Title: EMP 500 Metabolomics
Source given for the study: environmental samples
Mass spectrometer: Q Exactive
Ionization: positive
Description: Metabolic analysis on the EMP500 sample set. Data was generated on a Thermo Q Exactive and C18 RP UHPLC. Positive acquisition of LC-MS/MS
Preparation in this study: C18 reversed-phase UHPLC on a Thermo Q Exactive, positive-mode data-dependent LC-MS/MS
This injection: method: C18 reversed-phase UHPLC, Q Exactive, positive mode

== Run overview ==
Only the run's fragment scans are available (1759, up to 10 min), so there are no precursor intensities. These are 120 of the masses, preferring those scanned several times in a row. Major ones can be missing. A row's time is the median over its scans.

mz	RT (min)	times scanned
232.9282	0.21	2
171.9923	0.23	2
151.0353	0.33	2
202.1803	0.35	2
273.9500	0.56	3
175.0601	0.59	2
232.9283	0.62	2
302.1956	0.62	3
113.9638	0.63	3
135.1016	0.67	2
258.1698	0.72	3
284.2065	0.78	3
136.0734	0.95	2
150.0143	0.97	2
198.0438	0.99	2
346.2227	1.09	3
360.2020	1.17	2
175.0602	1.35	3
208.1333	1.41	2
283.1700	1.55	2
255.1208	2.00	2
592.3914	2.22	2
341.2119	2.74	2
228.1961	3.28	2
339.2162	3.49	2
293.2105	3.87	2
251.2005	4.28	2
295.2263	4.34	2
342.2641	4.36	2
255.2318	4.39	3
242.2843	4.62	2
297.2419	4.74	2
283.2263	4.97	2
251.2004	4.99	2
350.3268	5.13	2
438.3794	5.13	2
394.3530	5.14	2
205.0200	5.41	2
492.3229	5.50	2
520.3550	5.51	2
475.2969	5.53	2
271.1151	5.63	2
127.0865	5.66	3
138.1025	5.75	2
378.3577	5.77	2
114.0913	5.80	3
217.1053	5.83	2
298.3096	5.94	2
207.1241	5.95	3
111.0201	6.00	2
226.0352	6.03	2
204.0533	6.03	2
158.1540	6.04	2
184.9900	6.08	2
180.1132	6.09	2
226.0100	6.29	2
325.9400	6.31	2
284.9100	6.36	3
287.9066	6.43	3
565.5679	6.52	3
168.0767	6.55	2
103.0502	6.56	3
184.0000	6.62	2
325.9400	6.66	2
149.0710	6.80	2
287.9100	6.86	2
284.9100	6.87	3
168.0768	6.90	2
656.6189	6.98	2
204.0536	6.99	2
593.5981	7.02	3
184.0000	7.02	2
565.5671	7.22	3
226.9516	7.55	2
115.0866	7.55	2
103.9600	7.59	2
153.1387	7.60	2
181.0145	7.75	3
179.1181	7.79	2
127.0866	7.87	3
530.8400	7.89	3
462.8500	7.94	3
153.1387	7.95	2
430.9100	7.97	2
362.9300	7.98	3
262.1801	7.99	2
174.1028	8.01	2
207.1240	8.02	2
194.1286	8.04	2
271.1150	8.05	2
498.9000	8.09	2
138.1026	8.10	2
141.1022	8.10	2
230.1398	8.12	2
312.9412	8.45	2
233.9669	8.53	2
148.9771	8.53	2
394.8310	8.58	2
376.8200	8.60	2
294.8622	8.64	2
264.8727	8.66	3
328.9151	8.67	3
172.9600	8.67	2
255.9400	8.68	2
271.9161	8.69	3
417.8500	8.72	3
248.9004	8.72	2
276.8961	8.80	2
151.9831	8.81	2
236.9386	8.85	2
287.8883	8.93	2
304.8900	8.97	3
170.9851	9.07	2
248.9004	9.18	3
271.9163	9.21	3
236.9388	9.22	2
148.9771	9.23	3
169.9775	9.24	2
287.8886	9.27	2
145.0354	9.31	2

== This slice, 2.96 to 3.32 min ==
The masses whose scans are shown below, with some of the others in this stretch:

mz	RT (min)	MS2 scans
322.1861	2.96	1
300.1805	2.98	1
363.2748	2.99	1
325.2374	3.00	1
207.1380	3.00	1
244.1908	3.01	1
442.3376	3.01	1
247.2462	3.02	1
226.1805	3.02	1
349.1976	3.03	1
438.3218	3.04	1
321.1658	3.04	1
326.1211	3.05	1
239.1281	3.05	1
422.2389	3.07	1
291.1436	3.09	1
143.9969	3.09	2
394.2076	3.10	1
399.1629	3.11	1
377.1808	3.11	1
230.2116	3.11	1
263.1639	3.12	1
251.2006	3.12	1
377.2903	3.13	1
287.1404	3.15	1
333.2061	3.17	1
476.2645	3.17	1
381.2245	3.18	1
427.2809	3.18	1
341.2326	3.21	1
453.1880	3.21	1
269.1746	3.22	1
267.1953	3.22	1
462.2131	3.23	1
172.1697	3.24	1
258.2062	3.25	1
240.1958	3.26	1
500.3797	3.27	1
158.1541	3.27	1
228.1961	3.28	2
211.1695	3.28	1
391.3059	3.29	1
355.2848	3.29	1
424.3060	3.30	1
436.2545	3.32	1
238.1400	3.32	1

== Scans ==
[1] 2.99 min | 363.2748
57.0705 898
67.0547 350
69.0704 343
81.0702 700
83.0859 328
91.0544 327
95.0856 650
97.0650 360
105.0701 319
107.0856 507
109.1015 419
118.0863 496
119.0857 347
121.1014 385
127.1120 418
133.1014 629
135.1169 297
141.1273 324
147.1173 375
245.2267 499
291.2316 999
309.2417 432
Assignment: Tentative composition C19H39O6+. A better scan would help confirm this. Estimated probability 0.72.
Fragment ions:
- 309.2417 C19H33O3+ (3 H2O lost)
- 291.2316 C19H31O2+
- 245.2267 C18H29+
- 147.1173 C11H15+
- 141.1273 C9H17O+
- 135.1169 C10H15+
- 133.1014 C10H13+
- 127.1120 C8H15O+
- 121.1014 C9H13+
- 119.0857 C9H11+
- 109.1015 C8H13+
- 107.0856 C8H11+
- 105.0701 C8H9+
- 97.0650 C6H9O+
- 95.0856 C7H11+
- 91.0544 C7H7+
- 83.0859 C6H11+
- 81.0702 C6H9+
- 69.0704 C5H9+
- 67.0547 C5H7+
- 57.0705 C4H9+

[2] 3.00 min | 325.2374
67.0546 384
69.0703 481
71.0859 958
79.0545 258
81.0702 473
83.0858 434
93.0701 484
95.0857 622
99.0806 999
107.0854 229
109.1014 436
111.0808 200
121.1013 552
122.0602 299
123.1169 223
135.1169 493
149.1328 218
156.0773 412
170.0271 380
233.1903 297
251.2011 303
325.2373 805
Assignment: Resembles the [M+H-H2O]+ spectrum of MG 16:1 (m/z 311.2581); the precursor differs by +O -H2. (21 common, 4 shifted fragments) That gives C19H33O4+. The formula is firmer than the structure.
Fragment ions:
- 325.2373 precursor
- 251.2011 C16H27O2+ (C3H6O2 lost)
- 233.1903 C16H25O+ (C3H8O3 lost)
- 149.1328 C11H17+
- 135.1169 C10H15+
- 123.1169 C9H15+
- 121.1013 C9H13+
- 111.0808 C7H11O+
- 109.1014 C8H13+
- 107.0854 C8H11+
- 99.0806 C6H11O+
- 95.0857 C7H11+
- 93.0701 C7H9+
- 83.0858 C6H11+
- 81.0702 C6H9+
- 79.0545 C6H7+
- 71.0859 C5H11+
- 69.0703 C5H9+
- 67.0546 C5H7+

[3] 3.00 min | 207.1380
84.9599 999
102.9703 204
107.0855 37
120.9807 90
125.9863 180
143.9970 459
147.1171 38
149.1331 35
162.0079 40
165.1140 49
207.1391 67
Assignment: Ion formula C13H19O2+; adduct and structure open. A better scan would help confirm this. Much of the strong signal is not assigned to this ion.

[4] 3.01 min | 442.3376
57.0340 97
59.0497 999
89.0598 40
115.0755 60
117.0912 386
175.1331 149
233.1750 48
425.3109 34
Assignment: Likely PPG (7), CC(O)COC(C)COC(C)COC(C)COC(C)COC(C)COC(C)CO (C21H44O8, [M+NH4]+). Estimated probability 0.86. Class: Organooxygen compounds.
Candidates for C21H44O8 [M+NH4]+, with the chance of each:
- PPG (7), CC(O)COC(C)COC(C)COC(C)COC(C)COC(C)COC(C)CO 0.86
- CC(O)COCC(C)OCC(C)OCC(C)OCC(C)OCC(C)OCC(C)O 0.03
- not listed 0.11
Fragment ions:
- 233.1750 C12H25O4+
- 175.1331 C9H19O3+
- 117.0912 C6H13O2+
- 115.0755 C6H11O2+
- 59.0497 C3H7O+
- 57.0340 C3H5O+

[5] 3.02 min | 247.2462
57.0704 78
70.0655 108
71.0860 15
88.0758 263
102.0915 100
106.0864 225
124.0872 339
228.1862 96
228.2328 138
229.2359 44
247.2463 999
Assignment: Tentative composition C14H32NO2+. What was isolated is the M+1 isotope of that ion. Estimated probability 0.90.

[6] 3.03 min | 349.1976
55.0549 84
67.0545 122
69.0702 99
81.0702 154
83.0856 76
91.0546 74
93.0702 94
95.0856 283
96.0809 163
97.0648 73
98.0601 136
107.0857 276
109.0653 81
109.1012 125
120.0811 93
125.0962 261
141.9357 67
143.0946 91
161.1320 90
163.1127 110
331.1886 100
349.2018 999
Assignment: Candidate ion formulas, none certain: C15H29N2O7+, score 0.47. Neutral losses: H2O to 331.1886. Fragments with one fitting formula: 163.1127 C11H15O+, 161.1320 C12H17+, 120.0811 C8H10N+, 109.1012 C8H13+, 109.0653 C7H9O+, 107.0857 C8H11+, 96.0809 C6H10N+, 95.0856 C7H11+, 93.0702 C7H9+, 91.0546 C7H7+, 83.0856 C6H11+, 81.0702 C6H9+, 69.0702 C5H9+, 67.0545 C5H7+, 55.0549 C4H7+. Possible markers: 120.0811 (phenylalanine immonium), 91.0546 (benzyl or tropylium).

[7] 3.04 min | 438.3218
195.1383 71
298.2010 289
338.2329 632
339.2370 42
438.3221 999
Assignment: Tentative composition C25H44NO5+. A better scan would help confirm this. Estimated probability 0.80.
Fragment ions:
- 438.3221 precursor
- 338.2329 C19H32NO4+
- 298.2010 C16H28NO4+
- 195.1383 C12H19O2+

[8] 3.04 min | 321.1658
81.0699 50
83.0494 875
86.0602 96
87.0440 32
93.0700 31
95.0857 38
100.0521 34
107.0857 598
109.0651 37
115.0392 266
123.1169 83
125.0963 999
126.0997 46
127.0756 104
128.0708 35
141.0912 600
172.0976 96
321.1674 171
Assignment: Ion C13H25N2O7+, likely [M+NH4]+ of C13H21NO7; structure open. Another ion of the same compound would help confirm this. Estimated probability 0.79.
Fragment ions:
- 321.1674 precursor
- 172.0976 C8H14NO3+
- 141.0912 C8H13O2+
- 127.0756 C7H11O2+
- 125.0963 C8H13O+
- 123.1169 C9H15+
- 115.0392 C5H7O3+
- 107.0857 C8H11+
- 86.0602 C4H8NO+
- 83.0494 C5H7O+
- 81.0699 C6H9+

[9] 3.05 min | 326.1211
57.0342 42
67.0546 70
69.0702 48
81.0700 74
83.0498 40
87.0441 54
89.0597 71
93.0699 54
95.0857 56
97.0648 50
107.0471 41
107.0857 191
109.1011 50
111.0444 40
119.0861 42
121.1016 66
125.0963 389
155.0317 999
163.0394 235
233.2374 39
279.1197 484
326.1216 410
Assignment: Elutes with scan 8, and together they fit one molecule, C13H21NO7, as [M+NH4]+ there and [M+Na]+ here. The ion is then C13H21NNaO7+.
Fragment ions:
- 326.1216 precursor
- 163.0394 C9H7O3+
- 155.0317 C5H8NaO4+
- 125.0963 C8H13O+
- 121.1016 C9H13+
- 119.0861 C9H11+
- 111.0444 C6H7O2+
- 109.1011 C8H13+
- 107.0857 C8H11+
- 107.0471 C5H8NaO+
- 97.0648 C6H9O+
- 95.0857 C7H11+
- 93.0699 C7H9+
- 89.0597 C4H9O2+
- 87.0441 C4H7O2+
- 81.0700 C6H9+
- 69.0702 C5H9+
- 67.0546 C5H7+
- 57.0342 C3H5O+

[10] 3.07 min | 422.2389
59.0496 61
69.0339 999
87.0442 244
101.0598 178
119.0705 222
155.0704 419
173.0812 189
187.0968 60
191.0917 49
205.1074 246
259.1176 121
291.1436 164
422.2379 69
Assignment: Tentative composition C19H36NO9+. Estimated probability 0.51.
Fragment ions:
- 422.2379 precursor
- 291.1436 C13H23O7+
- 259.1176 C12H19O6+
- 205.1074 C9H17O5+
- 191.0917 C8H15O5+
- 187.0968 C9H15O4+
- 173.0812 C8H13O4+
- 155.0704 C8H11O3+
- 119.0705 C5H11O3+
- 101.0598 C5H9O2+
- 87.0442 C4H7O2+
- 69.0339 C4H5O+
- 59.0496 C3H7O+

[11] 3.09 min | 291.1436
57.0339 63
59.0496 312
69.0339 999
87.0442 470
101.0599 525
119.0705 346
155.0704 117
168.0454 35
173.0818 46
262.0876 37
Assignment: [M+H]+ of C13H22O7; best candidate, uncertain: COC(=O)CC(C)OC(=O)CC(C)OC(=O)CC(C)O. Estimated probability 0.54. Class: Carboxylic acids and derivatives.
Candidates for C13H22O7 [M+H]+, with the chance of each:
- COC(=O)CC(C)OC(=O)CC(C)OC(=O)CC(C)O 0.54
- 3-[3-(4-hydroxybutanoyloxy)pentanoyloxy]butanoic acid, CCC(CC(=O)OC(C)CC(=O)O)OC(=O)CCCO 0.04
- not listed 0.42
Fragment ions:
- 173.0818 C8H13O4+
- 155.0704 C8H11O3+
- 119.0705 C5H11O3+
- 101.0599 C5H9O2+
- 87.0442 C4H7O2+
- 69.0339 C4H5O+
- 59.0496 C3H7O+
- 57.0339 C3H5O+

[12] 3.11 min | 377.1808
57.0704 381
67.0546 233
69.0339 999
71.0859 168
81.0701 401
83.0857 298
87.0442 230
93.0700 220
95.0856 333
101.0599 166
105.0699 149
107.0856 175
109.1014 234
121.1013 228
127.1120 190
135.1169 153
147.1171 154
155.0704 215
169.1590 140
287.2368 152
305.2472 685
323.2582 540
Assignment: Ion C17H29O9+, likely [M+H]+ of C17H28O9; structure open. Estimated probability 0.90. Class: Carboxylic acids and derivatives. A better scan would help confirm this.
Candidates for C17H28O9 [M+H]+, with the chance of each:
- COC(=O)CC(C)OC(=O)CC(C)OC(=O)CC(C)OC(=O)CC(C)O (in silico) 0.14
- COC(C)CC(=O)OC(C)CC(=O)OC(C)CC(=O)OC(C)CC(=O)O (in silico) 0.03
- not listed 0.83
Fragment ions:
- 169.1590 C11H21O+
- 155.0704 C8H11O3+
- 147.1171 C11H15+
- 135.1169 C10H15+
- 127.1120 C8H15O+
- 121.1013 C9H13+
- 109.1014 C8H13+
- 107.0856 C8H11+
- 105.0699 C8H9+
- 101.0599 C5H9O2+
- 95.0856 C7H11+
- 93.0700 C7H9+
- 87.0442 C4H7O2+
- 83.0857 C6H11+
- 81.0701 C6H9+
- 71.0859 C5H11+
- 69.0339 C4H5O+
- 67.0546 C5H7+
- 57.0704 C4H9+

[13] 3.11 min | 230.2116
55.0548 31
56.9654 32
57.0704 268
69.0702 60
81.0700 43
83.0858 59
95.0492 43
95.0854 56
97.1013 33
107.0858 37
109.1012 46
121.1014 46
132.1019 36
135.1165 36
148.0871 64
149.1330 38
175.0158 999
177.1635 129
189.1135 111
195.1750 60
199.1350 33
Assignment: Ion formula C13H28NO2+; adduct and structure open. Much of the strong signal is not assigned to this ion.

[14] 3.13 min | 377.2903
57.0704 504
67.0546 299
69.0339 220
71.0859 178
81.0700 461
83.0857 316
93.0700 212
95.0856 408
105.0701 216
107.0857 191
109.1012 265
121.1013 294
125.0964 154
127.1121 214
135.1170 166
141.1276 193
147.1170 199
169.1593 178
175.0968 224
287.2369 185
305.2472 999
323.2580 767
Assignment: Ion formula C20H41O6+; adduct and structure open. Estimated probability 1.00. Class: Fatty Acyls.
Fragment ions:
- 323.2580 C20H35O3+ (3 H2O lost)
- 305.2472 C20H33O2+
- 287.2369 C20H31O+
- 175.0968 C8H15O4+
- 169.1593 C11H21O+
- 147.1170 C11H15+
- 141.1276 C9H17O+
- 135.1170 C10H15+
- 127.1121 C8H15O+
- 125.0964 C8H13O+
- 121.1013 C9H13+
- 109.1012 C8H13+
- 107.0857 C8H11+
- 105.0701 C8H9+
- 95.0856 C7H11+
- 93.0700 C7H9+
- 83.0857 C6H11+
- 81.0700 C6H9+
- 71.0859 C5H11+
- 69.0339 C4H5O+
- 67.0546 C5H7+
- 57.0704 C4H9+

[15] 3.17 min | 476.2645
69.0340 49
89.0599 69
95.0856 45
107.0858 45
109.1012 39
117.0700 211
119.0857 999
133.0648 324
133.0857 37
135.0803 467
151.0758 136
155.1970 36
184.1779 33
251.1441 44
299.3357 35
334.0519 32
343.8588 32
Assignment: Candidate ion formulas, none certain: C26H38NO7+, score 0.41. Fragments with one fitting formula: 119.0857 C9H11+, 117.0700 C9H9+, 89.0599 C4H9O2+.

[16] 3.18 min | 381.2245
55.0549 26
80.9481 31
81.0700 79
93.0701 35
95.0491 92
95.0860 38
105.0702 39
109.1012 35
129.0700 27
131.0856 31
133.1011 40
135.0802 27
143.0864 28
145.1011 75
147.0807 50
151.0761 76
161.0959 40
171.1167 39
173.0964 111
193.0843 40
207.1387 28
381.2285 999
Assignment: Tentative composition C21H33O6+. A better scan would help confirm this. Estimated probability 0.85.
Fragment ions:
- 381.2285 precursor
- 207.1387 C13H19O2+
- 173.0964 C12H13O+
- 171.1167 C13H15+
- 161.0959 C11H13O+
- 151.0761 C9H11O2+
- 147.0807 C10H11O+
- 145.1011 C11H13+
- 143.0864 C11H11+
- 135.0802 C9H11O+
- 133.1011 C10H13+
- 131.0856 C10H11+
- 129.0700 C10H9+
- 109.1012 C8H13+
- 105.0702 C8H9+
- 95.0860 C7H11+
- 95.0491 C6H7O+
- 93.0701 C7H9+
- 81.0700 C6H9+
- 55.0549 C4H7+

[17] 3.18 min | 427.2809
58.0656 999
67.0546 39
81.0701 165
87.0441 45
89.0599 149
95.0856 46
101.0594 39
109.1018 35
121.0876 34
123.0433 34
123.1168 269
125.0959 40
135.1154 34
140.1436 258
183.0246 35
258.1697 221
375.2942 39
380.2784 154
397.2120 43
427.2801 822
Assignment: Ion C22H39N2O6+, likely [M+H]+ of C22H38N2O6; structure open. Estimated probability 0.74.
Fragment ions:
- 427.2801 precursor
- 258.1697 C13H24NO4+
- 140.1436 C9H18N+
- 125.0959 C8H13O+
- 123.1168 C9H15+
- 95.0856 C7H11+
- 87.0441 C4H7O2+
- 81.0701 C6H9+
- 58.0656 C3H8N+

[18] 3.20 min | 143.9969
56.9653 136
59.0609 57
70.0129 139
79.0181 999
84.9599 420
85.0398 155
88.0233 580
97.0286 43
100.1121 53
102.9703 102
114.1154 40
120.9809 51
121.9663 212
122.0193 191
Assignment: Fragments with one fitting formula: 79.0181 C5H3O+.

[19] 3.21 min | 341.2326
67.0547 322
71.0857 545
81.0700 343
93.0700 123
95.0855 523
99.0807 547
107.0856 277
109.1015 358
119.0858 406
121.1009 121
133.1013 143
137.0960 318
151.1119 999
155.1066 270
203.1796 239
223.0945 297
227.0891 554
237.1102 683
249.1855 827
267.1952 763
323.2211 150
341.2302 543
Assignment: A weak lead: MG 16:3;O, C19H32O5, [M+H]+. Estimated probability 0.52.
Fragment ions:
- 341.2302 precursor
- 323.2211 C19H31O4+ (H2O lost)
- 267.1952 C16H27O3+ (C3H6O2 lost)
- 249.1855 C16H25O2+ (C3H8O3 lost)
- 203.1796 C15H23+
- 155.1066 C9H15O2+
- 151.1119 C10H15O+
- 137.0960 C9H13O+
- 133.1013 C10H13+
- 121.1009 C9H13+
- 119.0858 C9H11+
- 109.1015 C8H13+
- 107.0856 C8H11+
- 99.0807 C6H11O+
- 95.0855 C7H11+
- 93.0700 C7H9+
- 81.0700 C6H9+
- 71.0857 C5H11+
- 67.0547 C5H7+

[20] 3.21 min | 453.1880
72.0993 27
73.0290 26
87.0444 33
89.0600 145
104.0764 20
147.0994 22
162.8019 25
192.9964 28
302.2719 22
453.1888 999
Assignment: Tentative composition C24H30NaO7+. Estimated probability 0.77.
Fragment ions:
- 453.1888 precursor
- 87.0444 C4H7O2+
- 73.0290 C3H5O2+

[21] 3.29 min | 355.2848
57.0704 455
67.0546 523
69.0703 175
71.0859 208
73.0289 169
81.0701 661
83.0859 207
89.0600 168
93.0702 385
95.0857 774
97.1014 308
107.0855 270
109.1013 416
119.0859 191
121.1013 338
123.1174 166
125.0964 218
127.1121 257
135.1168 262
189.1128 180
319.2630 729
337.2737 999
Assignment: Level 3: related to the [M+H-H2O]+ ion of 8-hydroxy-8-(3-octyloxiran-2-yl)octanoic acid, CCCCCCCCC1OC1C(O)CCCCCCC(=O)O, with +C3H6O (+58.0419 Da). 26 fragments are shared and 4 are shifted. Ion formula C21H39O4+. The formula is firmer than the structure.
Fragment ions:
- 337.2737 C21H37O3+ (H2O lost)
- 319.2630 C21H35O2+ (2 H2O lost)
- 135.1168 C10H15+
- 127.1121 C8H15O+
- 125.0964 C8H13O+
- 123.1174 C9H15+
- 121.1013 C9H13+
- 119.0859 C9H11+
- 109.1013 C8H13+
- 107.0855 C8H11+
- 97.1014 C7H13+
- 95.0857 C7H11+
- 93.0702 C7H9+
- 83.0859 C6H11+
- 81.0701 C6H9+
- 71.0859 C5H11+
- 69.0703 C5H9+
- 67.0546 C5H7+
- 57.0704 C4H9+

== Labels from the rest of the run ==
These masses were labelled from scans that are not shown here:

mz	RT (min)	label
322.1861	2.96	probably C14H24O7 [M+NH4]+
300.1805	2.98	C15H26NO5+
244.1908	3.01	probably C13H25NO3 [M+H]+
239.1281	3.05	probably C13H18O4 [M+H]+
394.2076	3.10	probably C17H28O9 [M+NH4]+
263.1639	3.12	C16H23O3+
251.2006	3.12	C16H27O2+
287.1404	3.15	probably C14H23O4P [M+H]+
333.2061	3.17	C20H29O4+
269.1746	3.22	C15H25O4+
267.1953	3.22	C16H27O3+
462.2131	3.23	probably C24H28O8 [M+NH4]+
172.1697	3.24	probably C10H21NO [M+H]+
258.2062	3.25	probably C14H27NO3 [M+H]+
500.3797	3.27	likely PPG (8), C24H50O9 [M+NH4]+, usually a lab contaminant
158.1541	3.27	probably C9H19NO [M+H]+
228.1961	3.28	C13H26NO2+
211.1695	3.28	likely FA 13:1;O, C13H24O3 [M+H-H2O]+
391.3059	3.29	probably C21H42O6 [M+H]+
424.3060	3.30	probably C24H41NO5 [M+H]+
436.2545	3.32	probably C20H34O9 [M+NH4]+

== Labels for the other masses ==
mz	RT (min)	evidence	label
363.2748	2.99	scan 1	tentatively C19H39O6+
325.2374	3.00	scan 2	C19H33O4+
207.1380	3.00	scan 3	probably C13H19O2+ (the spectrum may be mixed)
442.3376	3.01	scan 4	likely PPG (7), C21H44O8 [M+NH4]+, usually a lab contaminant
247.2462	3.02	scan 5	perhaps an isotope peak of C14H32NO2+
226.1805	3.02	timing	probably [M+H-H2O]+ of the molecule that gives 244.1908 (C13H25NO3)
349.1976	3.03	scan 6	unknown
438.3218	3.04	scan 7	tentatively C25H44NO5+
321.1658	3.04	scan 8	probably C13H21NO7 [M+NH4]+
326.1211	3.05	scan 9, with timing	probably [M+Na]+ of the molecule that gives 321.1658 (C13H21NO7)
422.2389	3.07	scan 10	tentatively C19H36NO9+
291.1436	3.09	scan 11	tentatively COC(=O)CC(C)OC(=O)CC(C)OC(=O)CC(C)O, C13H22O7 [M+H]+
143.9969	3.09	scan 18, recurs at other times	unknown (perhaps background, or a peak's tail)
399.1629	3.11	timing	probably [M+Na]+ of the molecule that gives 377.1808 (C17H28O9)
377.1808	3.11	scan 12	probably C17H28O9 [M+H]+
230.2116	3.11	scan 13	probably C13H28NO2+ (the spectrum may be mixed)
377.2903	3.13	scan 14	C20H41O6+
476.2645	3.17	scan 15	unknown
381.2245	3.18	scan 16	tentatively C21H33O6+
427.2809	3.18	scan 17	probably C22H38N2O6 [M+H]+
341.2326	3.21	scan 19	tentatively MG 16:3;O, C19H32O5 [M+H]+
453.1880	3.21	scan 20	tentatively C24H30NaO7+
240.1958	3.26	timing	probably [M+H-H2O]+ of the molecule that gives 258.2062 (C14H27NO3)
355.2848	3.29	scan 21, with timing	probably [M+H-2H2O]+ of the molecule that gives 391.3059 (C21H42O6)
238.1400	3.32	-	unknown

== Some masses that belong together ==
- At 3.01 min, 2 masses probably come from one molecule, C13H25NO3: 244.1908 [M+H]+ and 226.1805 [M+H-H2O]+.
- At 3.04 min, 2 masses probably come from one molecule, C13H21NO7: 321.1658 [M+NH4]+ and 326.1211 [M+Na]+.
- At 3.11 min, 2 masses probably come from one molecule, C17H28O9: 377.1808 [M+H]+ and 399.1629 [M+Na]+.
- At 3.25 min, 2 masses probably come from one molecule, C14H27NO3: 258.2062 [M+H]+ and 240.1958 [M+H-H2O]+.
- At 3.29 min, 2 masses probably come from one molecule, C21H42O6: 391.3059 [M+H]+ and 355.2848 [M+H-2H2O]+.